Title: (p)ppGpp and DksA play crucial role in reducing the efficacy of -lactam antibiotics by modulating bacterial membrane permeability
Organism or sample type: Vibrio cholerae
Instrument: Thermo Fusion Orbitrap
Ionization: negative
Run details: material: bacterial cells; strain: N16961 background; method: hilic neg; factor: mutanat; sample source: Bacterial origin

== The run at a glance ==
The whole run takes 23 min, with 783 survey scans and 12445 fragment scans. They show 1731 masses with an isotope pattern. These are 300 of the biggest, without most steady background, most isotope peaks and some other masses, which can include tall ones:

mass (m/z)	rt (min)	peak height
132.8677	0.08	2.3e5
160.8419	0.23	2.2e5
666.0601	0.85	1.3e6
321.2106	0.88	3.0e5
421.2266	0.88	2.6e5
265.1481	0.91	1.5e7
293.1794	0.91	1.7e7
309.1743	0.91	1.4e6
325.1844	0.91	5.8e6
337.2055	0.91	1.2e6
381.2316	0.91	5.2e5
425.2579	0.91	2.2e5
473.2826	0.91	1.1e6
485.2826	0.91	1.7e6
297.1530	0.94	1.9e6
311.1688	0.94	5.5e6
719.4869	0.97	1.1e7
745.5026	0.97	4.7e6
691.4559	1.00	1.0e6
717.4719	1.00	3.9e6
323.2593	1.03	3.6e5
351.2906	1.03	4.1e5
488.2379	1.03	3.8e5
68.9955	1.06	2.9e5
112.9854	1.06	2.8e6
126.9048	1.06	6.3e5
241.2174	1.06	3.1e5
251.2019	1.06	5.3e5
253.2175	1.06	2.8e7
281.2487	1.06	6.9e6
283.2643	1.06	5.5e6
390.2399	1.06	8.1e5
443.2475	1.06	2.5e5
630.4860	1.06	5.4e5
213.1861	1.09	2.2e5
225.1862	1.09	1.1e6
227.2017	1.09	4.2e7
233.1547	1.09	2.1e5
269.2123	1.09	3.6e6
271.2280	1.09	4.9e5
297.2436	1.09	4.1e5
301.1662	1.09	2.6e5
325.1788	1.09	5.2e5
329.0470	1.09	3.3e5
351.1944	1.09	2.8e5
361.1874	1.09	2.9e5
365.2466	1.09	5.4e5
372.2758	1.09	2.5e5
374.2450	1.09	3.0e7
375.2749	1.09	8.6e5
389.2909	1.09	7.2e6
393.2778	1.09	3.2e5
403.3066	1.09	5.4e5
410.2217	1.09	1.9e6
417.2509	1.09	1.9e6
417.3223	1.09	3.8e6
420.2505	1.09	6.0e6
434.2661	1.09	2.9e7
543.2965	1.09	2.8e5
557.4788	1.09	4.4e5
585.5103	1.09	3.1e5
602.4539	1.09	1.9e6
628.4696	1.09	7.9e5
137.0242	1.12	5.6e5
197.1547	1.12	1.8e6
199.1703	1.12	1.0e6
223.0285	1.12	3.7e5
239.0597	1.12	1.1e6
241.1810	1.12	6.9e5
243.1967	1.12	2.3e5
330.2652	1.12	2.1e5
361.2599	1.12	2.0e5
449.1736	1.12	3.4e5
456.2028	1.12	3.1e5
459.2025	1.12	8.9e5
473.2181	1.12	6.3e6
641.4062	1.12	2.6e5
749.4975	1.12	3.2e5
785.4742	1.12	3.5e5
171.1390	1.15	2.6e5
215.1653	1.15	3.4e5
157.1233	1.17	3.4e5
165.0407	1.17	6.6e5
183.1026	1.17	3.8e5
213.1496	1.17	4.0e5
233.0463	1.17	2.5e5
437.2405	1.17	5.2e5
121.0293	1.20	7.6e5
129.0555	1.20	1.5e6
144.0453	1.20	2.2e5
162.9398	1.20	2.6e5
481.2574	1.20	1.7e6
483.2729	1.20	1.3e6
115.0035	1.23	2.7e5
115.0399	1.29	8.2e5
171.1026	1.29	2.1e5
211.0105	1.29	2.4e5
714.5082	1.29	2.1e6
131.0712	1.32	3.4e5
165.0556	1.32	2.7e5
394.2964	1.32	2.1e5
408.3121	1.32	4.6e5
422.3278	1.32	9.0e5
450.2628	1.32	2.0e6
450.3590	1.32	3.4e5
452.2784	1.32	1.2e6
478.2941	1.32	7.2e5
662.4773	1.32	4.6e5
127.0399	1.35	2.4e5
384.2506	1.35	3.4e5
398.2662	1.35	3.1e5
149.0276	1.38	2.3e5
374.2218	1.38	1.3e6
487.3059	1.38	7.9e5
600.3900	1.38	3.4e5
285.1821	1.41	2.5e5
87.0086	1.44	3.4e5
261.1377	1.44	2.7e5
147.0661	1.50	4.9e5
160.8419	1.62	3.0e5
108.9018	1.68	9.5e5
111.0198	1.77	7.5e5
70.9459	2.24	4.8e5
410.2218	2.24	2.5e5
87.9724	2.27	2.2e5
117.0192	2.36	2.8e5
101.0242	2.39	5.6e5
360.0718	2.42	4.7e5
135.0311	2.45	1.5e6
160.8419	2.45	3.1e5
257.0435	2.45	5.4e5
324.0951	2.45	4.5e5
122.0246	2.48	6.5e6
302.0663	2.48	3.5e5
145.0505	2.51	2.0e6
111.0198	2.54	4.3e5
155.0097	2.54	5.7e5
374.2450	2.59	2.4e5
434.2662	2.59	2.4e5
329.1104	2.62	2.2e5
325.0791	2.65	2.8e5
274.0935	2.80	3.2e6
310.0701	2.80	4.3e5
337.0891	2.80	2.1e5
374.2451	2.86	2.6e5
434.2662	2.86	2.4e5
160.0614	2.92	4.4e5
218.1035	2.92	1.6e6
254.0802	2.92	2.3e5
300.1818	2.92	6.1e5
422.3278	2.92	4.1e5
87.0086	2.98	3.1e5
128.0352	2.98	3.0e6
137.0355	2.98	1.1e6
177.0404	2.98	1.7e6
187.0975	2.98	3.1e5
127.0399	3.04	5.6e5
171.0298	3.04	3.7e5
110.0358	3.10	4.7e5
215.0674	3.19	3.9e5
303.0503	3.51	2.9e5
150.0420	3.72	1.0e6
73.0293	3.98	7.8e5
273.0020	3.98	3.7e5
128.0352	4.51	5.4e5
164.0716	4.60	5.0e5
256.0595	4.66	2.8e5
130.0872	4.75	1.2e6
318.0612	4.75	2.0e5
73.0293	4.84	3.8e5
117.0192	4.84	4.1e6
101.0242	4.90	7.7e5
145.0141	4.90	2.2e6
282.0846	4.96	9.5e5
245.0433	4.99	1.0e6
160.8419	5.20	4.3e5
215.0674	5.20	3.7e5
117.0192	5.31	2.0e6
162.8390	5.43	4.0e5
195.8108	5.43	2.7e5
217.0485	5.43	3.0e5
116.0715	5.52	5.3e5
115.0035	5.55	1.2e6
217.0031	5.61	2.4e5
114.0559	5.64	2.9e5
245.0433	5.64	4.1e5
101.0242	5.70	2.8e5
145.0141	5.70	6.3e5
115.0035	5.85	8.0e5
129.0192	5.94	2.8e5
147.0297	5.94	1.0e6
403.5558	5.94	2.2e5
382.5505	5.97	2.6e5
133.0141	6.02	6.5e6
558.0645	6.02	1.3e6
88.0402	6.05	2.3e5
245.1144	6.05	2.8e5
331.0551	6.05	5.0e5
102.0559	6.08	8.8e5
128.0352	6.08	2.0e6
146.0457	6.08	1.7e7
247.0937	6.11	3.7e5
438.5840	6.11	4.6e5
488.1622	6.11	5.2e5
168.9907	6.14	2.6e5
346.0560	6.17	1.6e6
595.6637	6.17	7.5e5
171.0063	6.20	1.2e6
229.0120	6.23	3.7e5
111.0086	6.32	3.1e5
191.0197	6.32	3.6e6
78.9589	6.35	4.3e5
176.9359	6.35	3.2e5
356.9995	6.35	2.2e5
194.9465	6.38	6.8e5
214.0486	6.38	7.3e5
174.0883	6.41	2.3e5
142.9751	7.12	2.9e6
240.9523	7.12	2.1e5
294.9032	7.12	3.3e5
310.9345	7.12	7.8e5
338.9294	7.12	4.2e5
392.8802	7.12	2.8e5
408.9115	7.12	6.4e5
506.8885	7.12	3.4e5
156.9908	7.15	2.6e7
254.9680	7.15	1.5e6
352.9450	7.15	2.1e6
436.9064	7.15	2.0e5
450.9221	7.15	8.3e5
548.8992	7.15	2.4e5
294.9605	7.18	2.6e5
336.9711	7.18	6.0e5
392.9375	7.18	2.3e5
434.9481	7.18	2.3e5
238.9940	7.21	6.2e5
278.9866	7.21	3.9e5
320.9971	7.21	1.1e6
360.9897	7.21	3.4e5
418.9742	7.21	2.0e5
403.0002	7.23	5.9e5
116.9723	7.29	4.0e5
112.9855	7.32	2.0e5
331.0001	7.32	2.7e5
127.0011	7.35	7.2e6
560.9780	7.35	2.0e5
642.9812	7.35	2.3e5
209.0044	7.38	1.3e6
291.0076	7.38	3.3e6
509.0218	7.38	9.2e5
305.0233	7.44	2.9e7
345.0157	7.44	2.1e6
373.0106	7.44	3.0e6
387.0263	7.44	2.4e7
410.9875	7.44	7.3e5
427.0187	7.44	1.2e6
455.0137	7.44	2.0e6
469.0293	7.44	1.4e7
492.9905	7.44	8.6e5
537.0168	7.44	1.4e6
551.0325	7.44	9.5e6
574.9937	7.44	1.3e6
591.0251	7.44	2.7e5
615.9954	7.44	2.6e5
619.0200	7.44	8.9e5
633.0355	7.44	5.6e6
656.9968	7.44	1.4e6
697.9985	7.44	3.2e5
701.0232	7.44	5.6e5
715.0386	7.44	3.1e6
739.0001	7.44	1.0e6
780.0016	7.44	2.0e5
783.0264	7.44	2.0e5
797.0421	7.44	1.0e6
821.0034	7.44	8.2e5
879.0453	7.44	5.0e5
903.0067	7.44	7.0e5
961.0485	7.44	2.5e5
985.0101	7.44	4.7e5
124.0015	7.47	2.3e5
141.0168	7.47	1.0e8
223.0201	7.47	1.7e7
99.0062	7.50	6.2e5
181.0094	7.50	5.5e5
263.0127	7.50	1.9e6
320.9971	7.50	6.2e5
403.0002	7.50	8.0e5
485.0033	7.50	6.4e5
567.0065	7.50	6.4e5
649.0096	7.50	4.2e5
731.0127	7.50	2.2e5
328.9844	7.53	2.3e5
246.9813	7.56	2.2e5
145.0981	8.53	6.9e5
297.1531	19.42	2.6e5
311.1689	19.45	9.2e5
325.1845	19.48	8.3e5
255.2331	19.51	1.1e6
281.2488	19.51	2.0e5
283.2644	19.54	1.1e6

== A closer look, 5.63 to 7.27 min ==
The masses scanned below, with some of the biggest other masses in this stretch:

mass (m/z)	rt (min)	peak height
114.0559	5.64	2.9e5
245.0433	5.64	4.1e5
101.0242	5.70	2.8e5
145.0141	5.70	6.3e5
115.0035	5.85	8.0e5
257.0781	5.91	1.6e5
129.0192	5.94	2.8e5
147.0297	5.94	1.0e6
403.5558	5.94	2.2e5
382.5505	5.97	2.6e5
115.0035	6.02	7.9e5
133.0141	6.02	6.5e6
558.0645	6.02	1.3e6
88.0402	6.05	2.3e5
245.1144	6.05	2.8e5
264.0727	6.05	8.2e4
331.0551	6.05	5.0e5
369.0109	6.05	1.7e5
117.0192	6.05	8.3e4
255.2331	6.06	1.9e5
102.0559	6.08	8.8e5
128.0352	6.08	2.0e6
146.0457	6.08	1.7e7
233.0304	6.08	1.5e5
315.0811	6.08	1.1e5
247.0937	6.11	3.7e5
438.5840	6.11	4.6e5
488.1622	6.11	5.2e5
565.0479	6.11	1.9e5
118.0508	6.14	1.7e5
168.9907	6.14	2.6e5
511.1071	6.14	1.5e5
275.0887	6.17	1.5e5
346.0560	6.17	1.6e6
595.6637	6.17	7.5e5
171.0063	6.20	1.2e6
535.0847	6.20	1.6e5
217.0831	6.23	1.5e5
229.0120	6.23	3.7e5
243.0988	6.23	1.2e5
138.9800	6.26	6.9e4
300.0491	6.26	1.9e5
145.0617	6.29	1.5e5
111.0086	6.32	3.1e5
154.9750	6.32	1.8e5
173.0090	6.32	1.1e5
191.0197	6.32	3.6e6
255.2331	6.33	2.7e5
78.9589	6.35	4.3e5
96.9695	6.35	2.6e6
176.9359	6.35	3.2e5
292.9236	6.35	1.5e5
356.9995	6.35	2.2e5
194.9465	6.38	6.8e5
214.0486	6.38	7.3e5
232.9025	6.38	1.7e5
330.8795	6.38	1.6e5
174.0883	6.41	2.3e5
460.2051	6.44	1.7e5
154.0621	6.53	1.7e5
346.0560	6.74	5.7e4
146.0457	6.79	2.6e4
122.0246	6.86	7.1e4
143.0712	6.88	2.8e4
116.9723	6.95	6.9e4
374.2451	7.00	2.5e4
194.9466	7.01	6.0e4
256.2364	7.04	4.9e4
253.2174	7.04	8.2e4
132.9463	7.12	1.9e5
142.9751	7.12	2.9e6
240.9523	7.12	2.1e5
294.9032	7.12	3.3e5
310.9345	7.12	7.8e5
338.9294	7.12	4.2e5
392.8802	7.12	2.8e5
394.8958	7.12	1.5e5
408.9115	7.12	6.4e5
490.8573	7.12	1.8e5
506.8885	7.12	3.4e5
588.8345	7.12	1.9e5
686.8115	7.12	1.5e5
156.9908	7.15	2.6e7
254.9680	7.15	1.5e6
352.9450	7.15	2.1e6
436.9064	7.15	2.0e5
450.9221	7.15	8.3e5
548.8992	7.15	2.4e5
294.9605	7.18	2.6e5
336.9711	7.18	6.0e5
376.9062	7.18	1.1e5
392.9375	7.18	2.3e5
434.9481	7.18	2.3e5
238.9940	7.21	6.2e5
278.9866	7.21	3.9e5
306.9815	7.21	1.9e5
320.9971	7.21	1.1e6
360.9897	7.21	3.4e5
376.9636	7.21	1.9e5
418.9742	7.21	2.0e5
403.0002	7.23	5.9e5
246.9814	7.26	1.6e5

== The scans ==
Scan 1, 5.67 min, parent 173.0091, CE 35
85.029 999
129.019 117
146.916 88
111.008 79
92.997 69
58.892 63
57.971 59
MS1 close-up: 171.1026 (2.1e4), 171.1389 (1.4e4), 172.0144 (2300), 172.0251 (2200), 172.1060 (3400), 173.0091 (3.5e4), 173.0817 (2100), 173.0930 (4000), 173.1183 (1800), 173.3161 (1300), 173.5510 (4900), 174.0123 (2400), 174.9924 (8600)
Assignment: The ion is C6H5O6-. Likely class: Carboxylic acids and derivatives.
Annotated peaks:
- 129.019 C5H5O4-
- 111.008 C5H3O3-
- 85.029 C4H5O2-

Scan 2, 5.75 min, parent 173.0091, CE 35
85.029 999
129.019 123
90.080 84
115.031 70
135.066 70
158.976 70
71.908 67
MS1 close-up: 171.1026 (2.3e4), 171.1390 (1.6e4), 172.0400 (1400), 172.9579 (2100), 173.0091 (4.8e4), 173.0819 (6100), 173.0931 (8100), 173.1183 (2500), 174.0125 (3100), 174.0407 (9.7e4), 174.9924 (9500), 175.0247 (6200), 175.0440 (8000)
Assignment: The ion is C6H5O6-.
Annotated peaks:
- 129.019 C5H5O4-
- 85.029 C4H5O2-

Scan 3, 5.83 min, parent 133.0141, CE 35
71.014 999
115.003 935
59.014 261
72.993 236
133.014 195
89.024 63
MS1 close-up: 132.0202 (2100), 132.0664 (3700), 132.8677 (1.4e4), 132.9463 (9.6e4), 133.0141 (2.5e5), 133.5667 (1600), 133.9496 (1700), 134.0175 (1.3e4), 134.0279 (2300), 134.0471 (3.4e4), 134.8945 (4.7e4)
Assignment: C4H6O5, seen as [M-H]-. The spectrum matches Malic acid, O=C(O)CC(O)C(=O)O (MSI level 2). Belongs to Organic acids and derivatives > Hydroxy acids and derivatives.
Annotated peaks:
- 133.014 C4H5O5- precursor
- 115.003 C4H3O4-
- 89.024 C3H5O3-
- 72.993 C2HO3-
- 71.014 C3H3O2-
- 59.014 C2H3O2- acetate or sugar cross-ring ion

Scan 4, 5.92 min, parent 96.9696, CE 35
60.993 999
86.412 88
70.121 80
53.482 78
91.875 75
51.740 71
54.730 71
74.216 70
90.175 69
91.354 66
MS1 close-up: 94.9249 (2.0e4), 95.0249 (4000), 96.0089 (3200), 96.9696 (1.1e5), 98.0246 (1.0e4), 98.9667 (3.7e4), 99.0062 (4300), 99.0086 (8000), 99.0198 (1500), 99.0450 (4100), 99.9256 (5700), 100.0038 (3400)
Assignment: Tentative composition CH2ClO3-. This scan alone may not settle the call.
Chance of each structure:
- chloromethanetriol, OC(O)(O)Cl as [M-H]- (21%)
- Carbonic acid, O=C(O)O as [M+Cl]- (12%)
- other (67%)
Annotated peaks:
- 60.993 CHO3-

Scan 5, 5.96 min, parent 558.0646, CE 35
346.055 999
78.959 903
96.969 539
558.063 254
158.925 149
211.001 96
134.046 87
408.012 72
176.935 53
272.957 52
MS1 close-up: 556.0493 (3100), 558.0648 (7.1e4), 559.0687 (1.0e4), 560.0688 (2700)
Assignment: Level 2: Adenosine 5'-diphosphoribose | C15H23N5O14P2 | [M-H]- | C1(O)C(O)C(COP(=O)(O)OP(=O)(O)OCC2OC(O)C(O)C2O)OC1n1cnc2c(N)ncnc21 The spectrum does not separate it from Nc1ncnc2c1ncn2C1OC(COP(=O)(O)OP(=O)(O)OCC(O)C(O)C(O)C=O)C(O)C1O. Compound class: Nucleosides, nucleotides, and analogues > Purine nucleotides.
Annotated peaks:
- 558.063 C15H22N5O14P2- precursor
- 346.055 C10H13N5O7P-
- 134.046 C5H4N5-
- 96.969 H2O4P-
- 78.959 O3P-

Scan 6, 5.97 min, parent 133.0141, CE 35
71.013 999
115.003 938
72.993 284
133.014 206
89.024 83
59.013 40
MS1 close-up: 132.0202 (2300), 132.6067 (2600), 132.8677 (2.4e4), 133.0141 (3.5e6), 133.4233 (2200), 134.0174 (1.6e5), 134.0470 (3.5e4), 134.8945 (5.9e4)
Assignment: The ion is C4H5O5-.
Annotated peaks:
- 133.014 C4H5O5- precursor
- 115.003 C4H3O4-
- 89.024 C3H5O3-
- 72.993 C2HO3-
- 71.013 C3H3O2-
- 59.013 C2H3O2-

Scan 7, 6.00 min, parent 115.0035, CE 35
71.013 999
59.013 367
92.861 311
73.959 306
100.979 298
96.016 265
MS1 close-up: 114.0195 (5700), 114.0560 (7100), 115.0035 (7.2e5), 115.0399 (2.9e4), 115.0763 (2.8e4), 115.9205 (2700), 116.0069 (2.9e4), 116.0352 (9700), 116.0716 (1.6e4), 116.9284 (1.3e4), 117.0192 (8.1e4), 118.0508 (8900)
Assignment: Elutes with scan 6, whose fragments include this mass, so it may be a piece broken off in the ion source. From this scan alone: The ion is C4H3O4-.
Chance of each structure for C4H4O4 [M-H]-:
- Fumaric acid, O=C(O)C=CC(=O)O (14%)
- other (86%)
Annotated peaks:
- 71.013 C3H3O2-
- 59.013 C2H3O2-

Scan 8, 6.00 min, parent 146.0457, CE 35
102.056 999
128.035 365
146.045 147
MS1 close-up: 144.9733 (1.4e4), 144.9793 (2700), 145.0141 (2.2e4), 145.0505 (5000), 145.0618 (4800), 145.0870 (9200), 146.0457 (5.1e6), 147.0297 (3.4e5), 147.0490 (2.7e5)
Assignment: The ion is C5H8NO4-.
Annotated peaks:
- 146.045 C5H8NO4- precursor
- 128.035 C5H6NO3-
- 102.056 C4H8NO2-

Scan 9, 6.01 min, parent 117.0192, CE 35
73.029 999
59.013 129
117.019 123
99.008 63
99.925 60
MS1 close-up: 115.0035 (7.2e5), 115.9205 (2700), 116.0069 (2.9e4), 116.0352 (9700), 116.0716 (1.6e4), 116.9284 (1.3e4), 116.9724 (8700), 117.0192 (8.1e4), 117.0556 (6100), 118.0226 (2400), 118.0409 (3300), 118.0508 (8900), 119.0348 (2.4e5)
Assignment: The ion is C4H5O4-.
Annotated peaks:
- 117.019 C4H5O4- precursor
- 99.008 C4H3O3-
- 73.029 C3H5O2-
- 59.013 C2H3O2-

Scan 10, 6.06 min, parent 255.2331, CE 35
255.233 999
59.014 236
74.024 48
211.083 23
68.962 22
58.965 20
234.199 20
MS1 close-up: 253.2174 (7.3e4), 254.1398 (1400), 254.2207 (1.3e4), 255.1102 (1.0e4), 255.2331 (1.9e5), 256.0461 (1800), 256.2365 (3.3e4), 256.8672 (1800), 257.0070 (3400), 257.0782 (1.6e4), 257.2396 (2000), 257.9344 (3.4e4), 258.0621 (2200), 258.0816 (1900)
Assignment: The ion is C16H31O2-.
Annotated peaks:
- 255.233 C16H31O2- precursor
- 59.014 C2H3O2-

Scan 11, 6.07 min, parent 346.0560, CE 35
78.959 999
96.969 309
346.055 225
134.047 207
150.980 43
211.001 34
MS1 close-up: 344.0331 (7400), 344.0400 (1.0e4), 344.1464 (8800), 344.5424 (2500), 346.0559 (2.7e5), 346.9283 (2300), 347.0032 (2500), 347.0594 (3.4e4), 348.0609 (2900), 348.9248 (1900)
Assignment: Neutral formula C10H14N5O7P ([M-H]-); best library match adenosine 5'-monophosphate, SMILES OC1C(O)C(COP(=O)(O)O)OC1n1cnc2c(N)ncnc21. Could also be 3'-AMP (Nc1ncnc2c1ncn2C1OC(CO)C(OP(=O)(O)O)C1O). Belongs to Nucleosides, nucleotides, and analogues > Purine nucleotides.
Annotated peaks:
- 346.055 C10H13N5O7P- precursor
- 150.980 C3H4O5P-
- 134.047 C5H4N5-
- 96.969 H2O4P-
- 78.959 O3P-

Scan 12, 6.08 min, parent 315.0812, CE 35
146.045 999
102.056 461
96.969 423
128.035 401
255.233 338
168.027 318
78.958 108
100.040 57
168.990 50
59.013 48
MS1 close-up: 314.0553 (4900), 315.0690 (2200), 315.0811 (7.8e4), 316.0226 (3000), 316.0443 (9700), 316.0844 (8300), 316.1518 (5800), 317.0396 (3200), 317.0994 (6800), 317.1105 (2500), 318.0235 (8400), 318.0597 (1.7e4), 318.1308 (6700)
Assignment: The ion is C10H16N2NaO8-. Likely class: Carboxylic acids and derivatives. Another ion of the same compound would help confirm this.
Annotated peaks:
- 168.027 C5H7NNaO4-
- 146.045 C5H8NO4-
- 128.035 C5H6NO3-
- 102.056 C4H8NO2-
- 100.040 C4H6NO2-
- 59.013 C2H3O2-

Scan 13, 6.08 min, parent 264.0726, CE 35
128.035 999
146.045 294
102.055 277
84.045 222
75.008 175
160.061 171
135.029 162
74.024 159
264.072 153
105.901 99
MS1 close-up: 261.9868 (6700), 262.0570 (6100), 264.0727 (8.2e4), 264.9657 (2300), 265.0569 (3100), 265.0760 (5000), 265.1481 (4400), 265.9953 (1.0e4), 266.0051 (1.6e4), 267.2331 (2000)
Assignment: The ion is C9H14NO8-.
Annotated peaks:
- 264.072 C9H14NO8- precursor
- 160.061 C6H10NO4-
- 146.045 C5H8NO4-
- 135.029 C4H7O5-
- 128.035 C5H6NO3-
- 102.055 C4H8NO2-
- 84.045 C4H6NO-
- 75.008 C2H3O3-
- 74.024 C2H4NO2-

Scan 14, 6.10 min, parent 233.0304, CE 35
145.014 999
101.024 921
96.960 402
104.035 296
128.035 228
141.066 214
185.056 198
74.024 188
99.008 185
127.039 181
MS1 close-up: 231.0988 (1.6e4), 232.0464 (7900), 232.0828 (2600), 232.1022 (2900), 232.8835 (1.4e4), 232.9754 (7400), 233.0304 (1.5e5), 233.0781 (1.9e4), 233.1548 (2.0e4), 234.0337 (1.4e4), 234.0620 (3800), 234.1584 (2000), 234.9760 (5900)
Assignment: Tentative composition C8H9O8-. Another ion of the same compound would help confirm this.
Annotated peaks:
- 145.014 C5H5O5-
- 127.039 C6H7O3-
- 101.024 C4H5O3-
- 99.008 C4H3O3-

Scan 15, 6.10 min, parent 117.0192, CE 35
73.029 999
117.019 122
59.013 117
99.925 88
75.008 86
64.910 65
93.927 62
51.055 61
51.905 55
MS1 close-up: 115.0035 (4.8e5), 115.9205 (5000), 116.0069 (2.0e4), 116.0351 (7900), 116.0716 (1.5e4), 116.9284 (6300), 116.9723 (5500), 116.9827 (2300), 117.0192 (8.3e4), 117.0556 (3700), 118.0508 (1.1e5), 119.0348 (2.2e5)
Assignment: The ion is C4H5O4-.
Annotated peaks:
- 117.019 C4H5O4- precursor
- 75.008 C2H3O3-
- 73.029 C3H5O2-
- 59.013 C2H3O2-

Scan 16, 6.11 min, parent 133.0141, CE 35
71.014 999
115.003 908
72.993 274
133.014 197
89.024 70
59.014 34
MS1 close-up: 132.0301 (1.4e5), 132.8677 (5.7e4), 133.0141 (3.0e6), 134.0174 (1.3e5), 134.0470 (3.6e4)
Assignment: The ion is C4H5O5-. Likely class: Hydroxy acids and derivatives.
Annotated peaks:
- 133.014 C4H5O5- precursor
- 115.003 C4H3O4-
- 89.024 C3H5O3-
- 72.993 C2HO3-
- 71.014 C3H3O2-

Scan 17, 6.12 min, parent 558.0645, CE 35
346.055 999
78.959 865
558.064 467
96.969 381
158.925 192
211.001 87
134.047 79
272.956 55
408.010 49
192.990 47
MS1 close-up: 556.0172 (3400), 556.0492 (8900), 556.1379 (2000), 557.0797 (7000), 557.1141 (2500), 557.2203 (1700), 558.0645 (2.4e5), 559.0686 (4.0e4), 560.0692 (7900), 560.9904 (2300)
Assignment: Level 2: Adenosine 5'-diphosphoribose | C15H23N5O14P2 | [M-H]- | Nc1ncnc2c1ncn2C1OC(COP(=O)(O)OP(=O)(O)OCC2OC(O)C(O)C2O)C(O)C1O Alternative with the same formula: Nc1ncnc2c1ncn2C1OC(COP(=O)(O)OP(=O)(O)OCC(O)C(O)C(O)C=O)C(O)C1O.
Annotated peaks:
- 558.064 C15H22N5O14P2- precursor
- 408.010 C10H12N5O9P2-
- 346.055 C10H13N5O7P-
- 272.956 C5H7O9P2-
- 211.001 C5H8O7P-
- 192.990 C5H6O6P-
- 134.047 C5H4N5-
- 96.969 H2O4P-
- 78.959 O3P-

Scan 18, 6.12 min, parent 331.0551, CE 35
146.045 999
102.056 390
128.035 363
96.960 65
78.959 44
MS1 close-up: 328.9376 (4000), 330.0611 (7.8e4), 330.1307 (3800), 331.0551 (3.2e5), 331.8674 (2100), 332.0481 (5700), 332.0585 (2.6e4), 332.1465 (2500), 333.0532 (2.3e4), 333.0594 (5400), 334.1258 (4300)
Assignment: Tentative composition C8H16N2O10P-. Another ion of the same compound would help confirm this.
Annotated peaks:
- 146.045 C5H8NO4-
- 128.035 C5H6NO3-
- 102.056 C4H8NO2-
- 78.959 O3P-

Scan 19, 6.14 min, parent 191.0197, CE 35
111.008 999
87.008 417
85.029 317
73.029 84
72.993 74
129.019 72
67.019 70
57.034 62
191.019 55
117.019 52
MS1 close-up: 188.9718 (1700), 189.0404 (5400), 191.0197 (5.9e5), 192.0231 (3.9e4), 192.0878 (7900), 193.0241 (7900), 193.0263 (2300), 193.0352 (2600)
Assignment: Neutral formula C6H8O7 ([M-H]-); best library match Citric acid, SMILES OC(CC(=O)O)(CC(=O)O)C(=O)O. Belongs to Organic acids and derivatives > Carboxylic acids and derivatives.
Annotated peaks:
- 191.019 C6H7O7- precursor
- 129.019 C5H5O4-
- 111.008 C5H3O3-
- 87.008 C3H3O3-
- 85.029 C4H5O2-
- 67.019 C4H3O-
- 57.034 C3H5O-

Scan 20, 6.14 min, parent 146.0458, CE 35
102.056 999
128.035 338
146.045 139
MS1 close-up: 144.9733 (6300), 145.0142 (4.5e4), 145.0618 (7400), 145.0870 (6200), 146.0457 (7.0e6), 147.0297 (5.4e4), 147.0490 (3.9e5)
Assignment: Best structure, with high confidence: glutamic acid, NC(CCC(=O)O)C(=O)O (C5H9NO4, [M-H]-). Likely class: Carboxylic acids and derivatives.
Chance of each structure for C5H9NO4 [M-H]-:
- glutamic acid, NC(CCC(=O)O)C(=O)O (96%)
- other (4%)
Annotated peaks:
- 146.045 C5H8NO4- precursor
- 128.035 C5H6NO3-
- 102.056 C4H8NO2-

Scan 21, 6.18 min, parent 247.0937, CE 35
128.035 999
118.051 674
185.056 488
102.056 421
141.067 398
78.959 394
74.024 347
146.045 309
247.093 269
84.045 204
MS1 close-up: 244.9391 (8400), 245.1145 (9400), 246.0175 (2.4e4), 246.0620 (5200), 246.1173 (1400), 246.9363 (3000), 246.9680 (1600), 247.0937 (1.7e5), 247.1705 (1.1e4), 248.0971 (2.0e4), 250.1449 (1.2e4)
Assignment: Ion C9H15N2O6-, likely [M-H]- of C9H16N2O6; structure open. Likely class: Carboxylic acids and derivatives.
Chance of each structure for C9H16N2O6 [M-H]-:
- Thr-Glu, CC(O)C(N)C(=O)NC(CCC(=O)O)C(=O)O (18%)
- CC(OC(=O)C(N)CCC(=O)O)C(N)C(=O)O (4%)
- other (78%)
Annotated peaks:
- 247.093 C9H15N2O6- precursor
- 185.056 C7H9N2O4-
- 146.045 C5H8NO4-
- 141.067 C6H9N2O2-
- 128.035 C5H6NO3-
- 118.051 C4H8NO3-
- 102.056 C4H8NO2-
- 84.045 C4H6NO-
- 74.024 C2H4NO2-

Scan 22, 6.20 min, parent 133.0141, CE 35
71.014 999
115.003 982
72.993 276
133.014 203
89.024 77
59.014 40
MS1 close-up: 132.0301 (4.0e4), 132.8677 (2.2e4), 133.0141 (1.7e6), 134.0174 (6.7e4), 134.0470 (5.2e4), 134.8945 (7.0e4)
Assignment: The ion is C4H5O5-. Likely class: Hydroxy acids and derivatives.
Annotated peaks:
- 133.014 C4H5O5- precursor
- 115.003 C4H3O4-
- 89.024 C3H5O3-
- 72.993 C2HO3-
- 71.014 C3H3O2-
- 59.014 C2H3O2-

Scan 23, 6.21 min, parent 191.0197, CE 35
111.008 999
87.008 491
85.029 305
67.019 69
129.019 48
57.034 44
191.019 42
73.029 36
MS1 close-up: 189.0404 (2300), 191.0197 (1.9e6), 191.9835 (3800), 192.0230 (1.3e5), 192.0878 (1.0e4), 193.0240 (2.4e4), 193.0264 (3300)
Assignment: Level 2: Citric acid | C6H8O7 | [M-H]- | O=C(O)CC(O)(CC(=O)O)C(=O)O. (Organic acids and derivatives > Carboxylic acids and derivatives).
Annotated peaks:
- 191.019 C6H7O7- precursor
- 129.019 C5H5O4-
- 111.008 C5H3O3-
- 87.008 C3H3O3-
- 85.029 C4H5O2-
- 67.019 C4H3O-
- 57.034 C3H5O-

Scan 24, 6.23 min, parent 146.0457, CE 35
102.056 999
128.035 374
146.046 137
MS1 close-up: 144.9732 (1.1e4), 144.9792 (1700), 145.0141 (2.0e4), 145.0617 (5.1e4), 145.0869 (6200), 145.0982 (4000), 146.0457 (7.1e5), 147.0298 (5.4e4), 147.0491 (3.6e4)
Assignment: The ion is C5H8NO4-. Likely class: Carboxylic acids and derivatives.
Annotated peaks:
- 146.046 C5H8NO4- precursor
- 128.035 C5H6NO3-
- 102.056 C4H8NO2-

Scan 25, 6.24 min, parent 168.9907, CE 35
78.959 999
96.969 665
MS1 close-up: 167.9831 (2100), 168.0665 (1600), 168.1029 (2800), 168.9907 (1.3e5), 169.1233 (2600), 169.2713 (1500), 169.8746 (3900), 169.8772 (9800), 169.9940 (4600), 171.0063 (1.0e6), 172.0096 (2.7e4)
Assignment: The ion is C3H6O6P-.
Annotated peaks:
- 96.969 H2O4P-
- 78.959 O3P-

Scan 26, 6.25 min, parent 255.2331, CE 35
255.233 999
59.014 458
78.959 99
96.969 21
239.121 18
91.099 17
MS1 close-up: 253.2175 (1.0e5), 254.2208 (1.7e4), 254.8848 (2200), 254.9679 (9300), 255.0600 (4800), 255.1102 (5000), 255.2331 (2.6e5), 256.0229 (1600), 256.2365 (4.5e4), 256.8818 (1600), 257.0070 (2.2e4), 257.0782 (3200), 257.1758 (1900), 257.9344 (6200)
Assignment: Ion C16H31O2-, likely [M-H]- of C16H32O2; structure open.
Chance of each structure for C16H32O2 [M-H]-:
- Palmitic acid, CCCCCCCCCCCCCCCC(=O)O (45%)
- Tetradecyl acetate, CCCCCCCCCCCCCCOC(C)=O (5%)
- 3,13-dimethyltetradecanoic acid, CC(C)CCCCCCCCCC(C)CC(=O)O (4%)
- other (46%)
Annotated peaks:
- 255.233 C16H31O2- precursor
- 59.014 C2H3O2-

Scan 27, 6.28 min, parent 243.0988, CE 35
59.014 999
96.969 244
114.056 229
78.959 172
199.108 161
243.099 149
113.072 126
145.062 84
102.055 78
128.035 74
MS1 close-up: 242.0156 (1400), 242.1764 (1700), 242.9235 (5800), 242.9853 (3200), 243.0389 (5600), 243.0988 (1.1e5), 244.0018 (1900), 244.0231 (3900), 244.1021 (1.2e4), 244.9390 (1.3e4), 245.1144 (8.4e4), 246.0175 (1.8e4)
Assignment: Ion C10H15N2O5-, likely [M-H]- of C10H16N2O5; structure open. Likely class: Carboxylic acids and derivatives.
Chance of each structure for C10H16N2O5 [M-H]-:
- Prolylglutamic acid, O=C(O)CCC(NC(=O)C1CCCN1)C(=O)O (17%)
- Glu-Pro, NC(CCC(=O)O)C(=O)N1CCCC1C(=O)O (4%)
- other (79%)
Annotated peaks:
- 243.099 C10H15N2O5- precursor
- 199.108 C9H15N2O3-
- 145.062 C5H9N2O3-
- 128.035 C5H6NO3-
- 114.056 C5H8NO2-
- 113.072 C5H9N2O-
- 102.055 C4H8NO2-
- 59.014 C2H3O2-

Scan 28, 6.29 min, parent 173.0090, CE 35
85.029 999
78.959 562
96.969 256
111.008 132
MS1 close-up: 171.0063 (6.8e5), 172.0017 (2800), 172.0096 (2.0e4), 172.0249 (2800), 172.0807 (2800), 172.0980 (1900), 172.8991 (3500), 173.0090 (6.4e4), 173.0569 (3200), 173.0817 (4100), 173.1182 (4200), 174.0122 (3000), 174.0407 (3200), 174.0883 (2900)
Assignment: The ion is C6H5O6-.
Annotated peaks:
- 111.008 C5H3O3-
- 85.029 C4H5O2-

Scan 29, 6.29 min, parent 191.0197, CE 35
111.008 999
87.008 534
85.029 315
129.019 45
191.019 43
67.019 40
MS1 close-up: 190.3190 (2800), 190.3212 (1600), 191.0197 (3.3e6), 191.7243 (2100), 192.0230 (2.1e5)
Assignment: The ion is C6H7O7-. Likely class: Carboxylic acids and derivatives.
Annotated peaks:
- 191.019 C6H7O7- precursor
- 129.019 C5H5O4-
- 111.008 C5H3O3-
- 87.008 C3H3O3-
- 85.029 C4H5O2-
- 67.019 C4H3O-

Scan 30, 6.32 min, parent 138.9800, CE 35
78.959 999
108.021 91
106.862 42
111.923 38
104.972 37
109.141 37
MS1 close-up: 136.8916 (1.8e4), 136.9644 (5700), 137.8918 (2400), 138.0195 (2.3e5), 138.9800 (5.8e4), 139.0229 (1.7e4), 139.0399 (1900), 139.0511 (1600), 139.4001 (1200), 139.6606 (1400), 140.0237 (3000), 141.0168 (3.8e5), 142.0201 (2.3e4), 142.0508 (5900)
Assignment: The ion is C2H4O5P-.
Annotated peaks:
- 78.959 O3P-

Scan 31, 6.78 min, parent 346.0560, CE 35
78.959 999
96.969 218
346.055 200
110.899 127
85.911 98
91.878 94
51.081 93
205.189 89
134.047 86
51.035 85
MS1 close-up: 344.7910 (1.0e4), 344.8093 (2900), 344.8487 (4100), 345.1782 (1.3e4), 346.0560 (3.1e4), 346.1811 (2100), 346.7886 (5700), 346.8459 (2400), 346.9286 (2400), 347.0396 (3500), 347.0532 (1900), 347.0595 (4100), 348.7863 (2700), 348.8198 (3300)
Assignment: Ion C10H13N5O7P-, likely [M-H]- of C10H14N5O7P; structure open.
Chance of each structure for C10H14N5O7P [M-H]-:
- 2'-Deoxyguanosine 5'-monophosphate, Nc1nc(O)c2ncn(C3CC(O)C(COP(=O)(O)O)O3)c2n1 (16%)
- adenosine 5'-monophosphate, Nc1ncnc2c1ncn2C1OC(COP(=O)(O)O)C(O)C1O (15%)
- Zidovudine monophosphate, Cc1cn(C2CC(N=[N+]=[N-])C(COP(=O)(O)O)O2)c(=O)nc1O (7%)
- other (62%)
Annotated peaks:
- 346.055 C10H13N5O7P- precursor
- 134.047 C5H4N5-
- 96.969 H2O4P-
- 78.959 O3P-

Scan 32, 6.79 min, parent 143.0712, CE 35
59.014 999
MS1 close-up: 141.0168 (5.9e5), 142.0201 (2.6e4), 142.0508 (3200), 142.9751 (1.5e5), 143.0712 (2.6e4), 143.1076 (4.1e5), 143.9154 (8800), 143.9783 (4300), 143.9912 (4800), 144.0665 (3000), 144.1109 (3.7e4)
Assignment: Ion C7H11O3-, likely [M-H]- of C7H12O3; structure open. The spectrum may be mixed.
Annotated peaks:
- 59.014 C2H3O2-

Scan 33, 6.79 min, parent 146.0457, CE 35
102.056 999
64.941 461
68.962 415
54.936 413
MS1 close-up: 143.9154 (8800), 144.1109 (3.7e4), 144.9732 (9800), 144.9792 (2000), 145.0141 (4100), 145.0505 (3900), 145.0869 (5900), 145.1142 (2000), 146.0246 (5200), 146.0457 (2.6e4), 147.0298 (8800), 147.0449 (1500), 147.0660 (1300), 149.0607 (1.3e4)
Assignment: Tentative composition C5H8NO4-.

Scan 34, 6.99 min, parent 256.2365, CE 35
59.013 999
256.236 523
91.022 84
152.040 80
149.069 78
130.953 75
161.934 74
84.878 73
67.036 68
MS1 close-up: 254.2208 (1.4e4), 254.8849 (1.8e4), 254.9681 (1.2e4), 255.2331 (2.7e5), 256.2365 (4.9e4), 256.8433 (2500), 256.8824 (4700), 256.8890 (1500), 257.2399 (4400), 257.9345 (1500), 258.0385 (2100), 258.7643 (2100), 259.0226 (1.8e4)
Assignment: Ion C16H31O2-, likely [M-H]- of C16H32O2; structure open. Likely class: Fatty Acyls. What was isolated is the M+1 isotope of that ion.

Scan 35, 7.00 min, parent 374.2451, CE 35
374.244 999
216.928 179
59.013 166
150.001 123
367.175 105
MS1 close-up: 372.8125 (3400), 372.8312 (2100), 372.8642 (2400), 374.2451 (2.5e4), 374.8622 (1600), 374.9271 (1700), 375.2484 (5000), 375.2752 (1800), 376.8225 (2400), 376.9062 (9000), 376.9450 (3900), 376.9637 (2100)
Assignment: Tentative composition C21H32N3O3-. Another ion of the same compound would help confirm this.

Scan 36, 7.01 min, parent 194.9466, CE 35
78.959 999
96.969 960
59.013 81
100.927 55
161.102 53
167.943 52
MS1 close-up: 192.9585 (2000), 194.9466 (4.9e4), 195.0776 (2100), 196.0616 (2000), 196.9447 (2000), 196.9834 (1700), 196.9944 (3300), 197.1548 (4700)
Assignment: Probably not a sample metabolite as such: salt cluster ion, C2H5O6PK-.

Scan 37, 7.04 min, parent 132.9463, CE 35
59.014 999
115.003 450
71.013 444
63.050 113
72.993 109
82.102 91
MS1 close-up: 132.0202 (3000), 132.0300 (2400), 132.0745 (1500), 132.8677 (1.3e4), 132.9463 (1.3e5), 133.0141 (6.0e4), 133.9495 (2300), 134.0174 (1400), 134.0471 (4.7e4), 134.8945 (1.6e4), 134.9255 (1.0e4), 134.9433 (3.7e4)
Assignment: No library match. No formula scored well.

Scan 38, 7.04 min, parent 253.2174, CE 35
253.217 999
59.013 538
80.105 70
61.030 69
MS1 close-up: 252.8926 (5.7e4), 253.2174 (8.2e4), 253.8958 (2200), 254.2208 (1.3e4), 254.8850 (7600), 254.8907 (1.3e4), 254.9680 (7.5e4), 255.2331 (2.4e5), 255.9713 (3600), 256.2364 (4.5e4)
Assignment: Ion C16H29O2-, likely [M-H]- of C16H30O2; structure open.
Chance of each structure for C16H30O2 [M-H]-:
- 11Z-Tetradecenyl acetate, CCC=CCCCCCCCCCCOC(C)=O (25%)
- other (75%)
Annotated peaks:
- 253.217 C16H29O2- precursor
- 59.013 C2H3O2-

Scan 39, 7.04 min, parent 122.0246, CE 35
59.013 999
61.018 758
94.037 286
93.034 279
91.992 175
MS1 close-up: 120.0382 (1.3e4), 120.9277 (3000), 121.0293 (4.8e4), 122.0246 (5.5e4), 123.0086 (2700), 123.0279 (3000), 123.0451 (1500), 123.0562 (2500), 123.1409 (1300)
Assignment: The ion is C6H4NO2-. This scan alone may not settle the call.

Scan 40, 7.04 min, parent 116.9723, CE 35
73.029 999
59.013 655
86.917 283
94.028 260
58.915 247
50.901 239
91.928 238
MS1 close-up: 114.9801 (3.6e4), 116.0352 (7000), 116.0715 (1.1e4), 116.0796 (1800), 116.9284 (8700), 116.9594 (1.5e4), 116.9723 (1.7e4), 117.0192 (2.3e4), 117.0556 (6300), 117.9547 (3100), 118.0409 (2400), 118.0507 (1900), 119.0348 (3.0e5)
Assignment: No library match. No formula scored well. The spectrum may be mixed.

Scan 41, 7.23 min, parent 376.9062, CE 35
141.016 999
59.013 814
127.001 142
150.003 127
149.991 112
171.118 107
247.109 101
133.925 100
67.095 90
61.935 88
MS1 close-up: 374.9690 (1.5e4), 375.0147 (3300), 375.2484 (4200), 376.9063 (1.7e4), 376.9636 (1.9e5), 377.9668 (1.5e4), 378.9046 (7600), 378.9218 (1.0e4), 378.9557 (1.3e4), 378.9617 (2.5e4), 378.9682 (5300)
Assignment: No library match. No formula scored well. The spectrum may be mixed.

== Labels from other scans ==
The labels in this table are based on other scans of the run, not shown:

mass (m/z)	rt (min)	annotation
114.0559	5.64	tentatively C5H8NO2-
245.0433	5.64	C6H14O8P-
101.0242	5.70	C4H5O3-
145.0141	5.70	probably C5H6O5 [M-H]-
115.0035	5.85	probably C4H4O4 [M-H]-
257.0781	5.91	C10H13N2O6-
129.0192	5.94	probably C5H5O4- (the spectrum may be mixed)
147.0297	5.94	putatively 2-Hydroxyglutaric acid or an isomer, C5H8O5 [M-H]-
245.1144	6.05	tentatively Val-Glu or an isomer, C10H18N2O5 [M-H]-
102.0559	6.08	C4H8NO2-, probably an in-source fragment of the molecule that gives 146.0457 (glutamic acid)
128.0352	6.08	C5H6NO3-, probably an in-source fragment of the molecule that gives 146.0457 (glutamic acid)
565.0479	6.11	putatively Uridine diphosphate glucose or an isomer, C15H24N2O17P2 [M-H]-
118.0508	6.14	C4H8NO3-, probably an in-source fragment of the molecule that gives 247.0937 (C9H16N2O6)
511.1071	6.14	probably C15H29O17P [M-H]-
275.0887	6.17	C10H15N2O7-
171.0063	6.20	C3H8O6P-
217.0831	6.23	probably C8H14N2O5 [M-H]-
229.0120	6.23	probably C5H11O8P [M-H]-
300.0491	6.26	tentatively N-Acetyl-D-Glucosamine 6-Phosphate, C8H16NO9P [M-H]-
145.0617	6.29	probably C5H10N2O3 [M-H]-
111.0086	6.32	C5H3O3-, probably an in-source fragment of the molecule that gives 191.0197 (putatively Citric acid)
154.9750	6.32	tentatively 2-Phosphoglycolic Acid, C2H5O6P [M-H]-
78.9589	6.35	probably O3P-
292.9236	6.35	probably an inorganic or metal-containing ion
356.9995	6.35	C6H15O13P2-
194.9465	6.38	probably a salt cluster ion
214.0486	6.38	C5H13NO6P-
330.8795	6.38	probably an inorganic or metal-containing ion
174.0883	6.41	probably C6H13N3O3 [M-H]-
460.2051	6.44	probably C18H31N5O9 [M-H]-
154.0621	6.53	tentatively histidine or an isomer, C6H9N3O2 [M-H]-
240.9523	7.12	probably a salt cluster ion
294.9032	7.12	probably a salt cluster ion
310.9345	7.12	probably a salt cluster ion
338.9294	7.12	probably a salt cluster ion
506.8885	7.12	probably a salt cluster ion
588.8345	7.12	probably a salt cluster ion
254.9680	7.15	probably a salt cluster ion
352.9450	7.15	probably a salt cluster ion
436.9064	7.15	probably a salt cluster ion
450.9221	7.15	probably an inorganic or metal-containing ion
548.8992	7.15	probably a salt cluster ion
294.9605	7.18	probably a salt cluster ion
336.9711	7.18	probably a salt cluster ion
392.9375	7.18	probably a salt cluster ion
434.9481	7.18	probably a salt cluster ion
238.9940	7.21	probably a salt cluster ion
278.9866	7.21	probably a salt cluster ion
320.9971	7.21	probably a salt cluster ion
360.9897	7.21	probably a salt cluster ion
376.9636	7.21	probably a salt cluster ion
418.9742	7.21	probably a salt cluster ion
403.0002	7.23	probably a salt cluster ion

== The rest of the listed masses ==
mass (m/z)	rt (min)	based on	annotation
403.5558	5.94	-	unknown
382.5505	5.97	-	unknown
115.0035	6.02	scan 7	C4H3O4-
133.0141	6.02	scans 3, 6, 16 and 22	putatively Malic acid, C4H6O5 [M-H]-
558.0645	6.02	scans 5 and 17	putatively Adenosine 5'-diphosphoribose or an isomer, C15H23N5O14P2 [M-H]-
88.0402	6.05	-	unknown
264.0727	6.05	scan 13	C9H14NO8-
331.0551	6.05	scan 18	tentatively C8H16N2O10P-
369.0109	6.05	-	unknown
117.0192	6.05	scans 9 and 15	C4H5O4-
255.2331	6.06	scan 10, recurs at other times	C16H31O2- (perhaps background, or a peak's tail)
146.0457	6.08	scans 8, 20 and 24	glutamic acid, C5H9NO4 [M-H]-
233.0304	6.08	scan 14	tentatively C8H9O8-
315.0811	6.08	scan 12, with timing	probably [2M+Na-2H]- of the molecule that gives 146.0457 (glutamic acid)
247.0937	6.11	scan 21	probably C9H16N2O6 [M-H]-
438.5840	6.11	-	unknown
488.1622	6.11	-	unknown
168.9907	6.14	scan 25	C3H6O6P-
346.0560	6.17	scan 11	putatively adenosine 5'-monophosphate or an isomer, C10H14N5O7P [M-H]-
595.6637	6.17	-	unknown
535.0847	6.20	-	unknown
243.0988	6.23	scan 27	probably C10H16N2O5 [M-H]-
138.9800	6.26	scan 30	C2H4O5P-
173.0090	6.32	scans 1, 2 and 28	C6H5O6-
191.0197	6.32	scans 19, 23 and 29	putatively Citric acid, C6H8O7 [M-H]-
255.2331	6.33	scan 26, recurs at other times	probably C16H32O2 [M-H]- (perhaps background, or a peak's tail)
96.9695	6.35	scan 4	tentatively CH2ClO3-
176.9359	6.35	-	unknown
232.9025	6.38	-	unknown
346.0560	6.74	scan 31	probably C10H14N5O7P [M-H]-
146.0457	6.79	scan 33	tentatively C5H8NO4-
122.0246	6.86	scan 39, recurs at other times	probably C6H4NO2- (perhaps background, or a peak's tail)
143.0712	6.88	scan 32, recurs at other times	probably C7H12O3 [M-H]- (the spectrum may be mixed) (perhaps background, or a peak's tail)
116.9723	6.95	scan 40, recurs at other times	unknown (perhaps background, or a peak's tail)
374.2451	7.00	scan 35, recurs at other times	tentatively C21H32N3O3- (perhaps background, or a peak's tail)
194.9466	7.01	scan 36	probably a salt cluster ion
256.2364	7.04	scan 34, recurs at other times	perhaps an isotope peak of C16H31O2- (perhaps background, or a peak's tail)
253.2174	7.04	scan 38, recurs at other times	probably C16H30O2 [M-H]- (perhaps background, or a peak's tail)
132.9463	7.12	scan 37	unknown
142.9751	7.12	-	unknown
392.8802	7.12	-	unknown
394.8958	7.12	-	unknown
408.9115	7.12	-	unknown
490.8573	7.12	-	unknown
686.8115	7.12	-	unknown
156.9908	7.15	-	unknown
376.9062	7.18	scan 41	unknown
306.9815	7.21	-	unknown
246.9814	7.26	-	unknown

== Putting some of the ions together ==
- At 6.08 min, 4 masses probably come from one molecule, glutamic acid (C5H9NO4): 146.0457 [M-H]-, 315.0811 [2M+Na-2H]-, 102.0559 fragment and 128.0352 fragment.
- At 6.11 min, 2 masses probably come from one molecule, C9H16N2O6: 247.0937 [M-H]- and 118.0508 fragment.
- At 6.32 min, 2 masses probably come from one molecule, putatively Citric acid (C6H8O7): 191.0197 [M-H]- and 111.0086 fragment.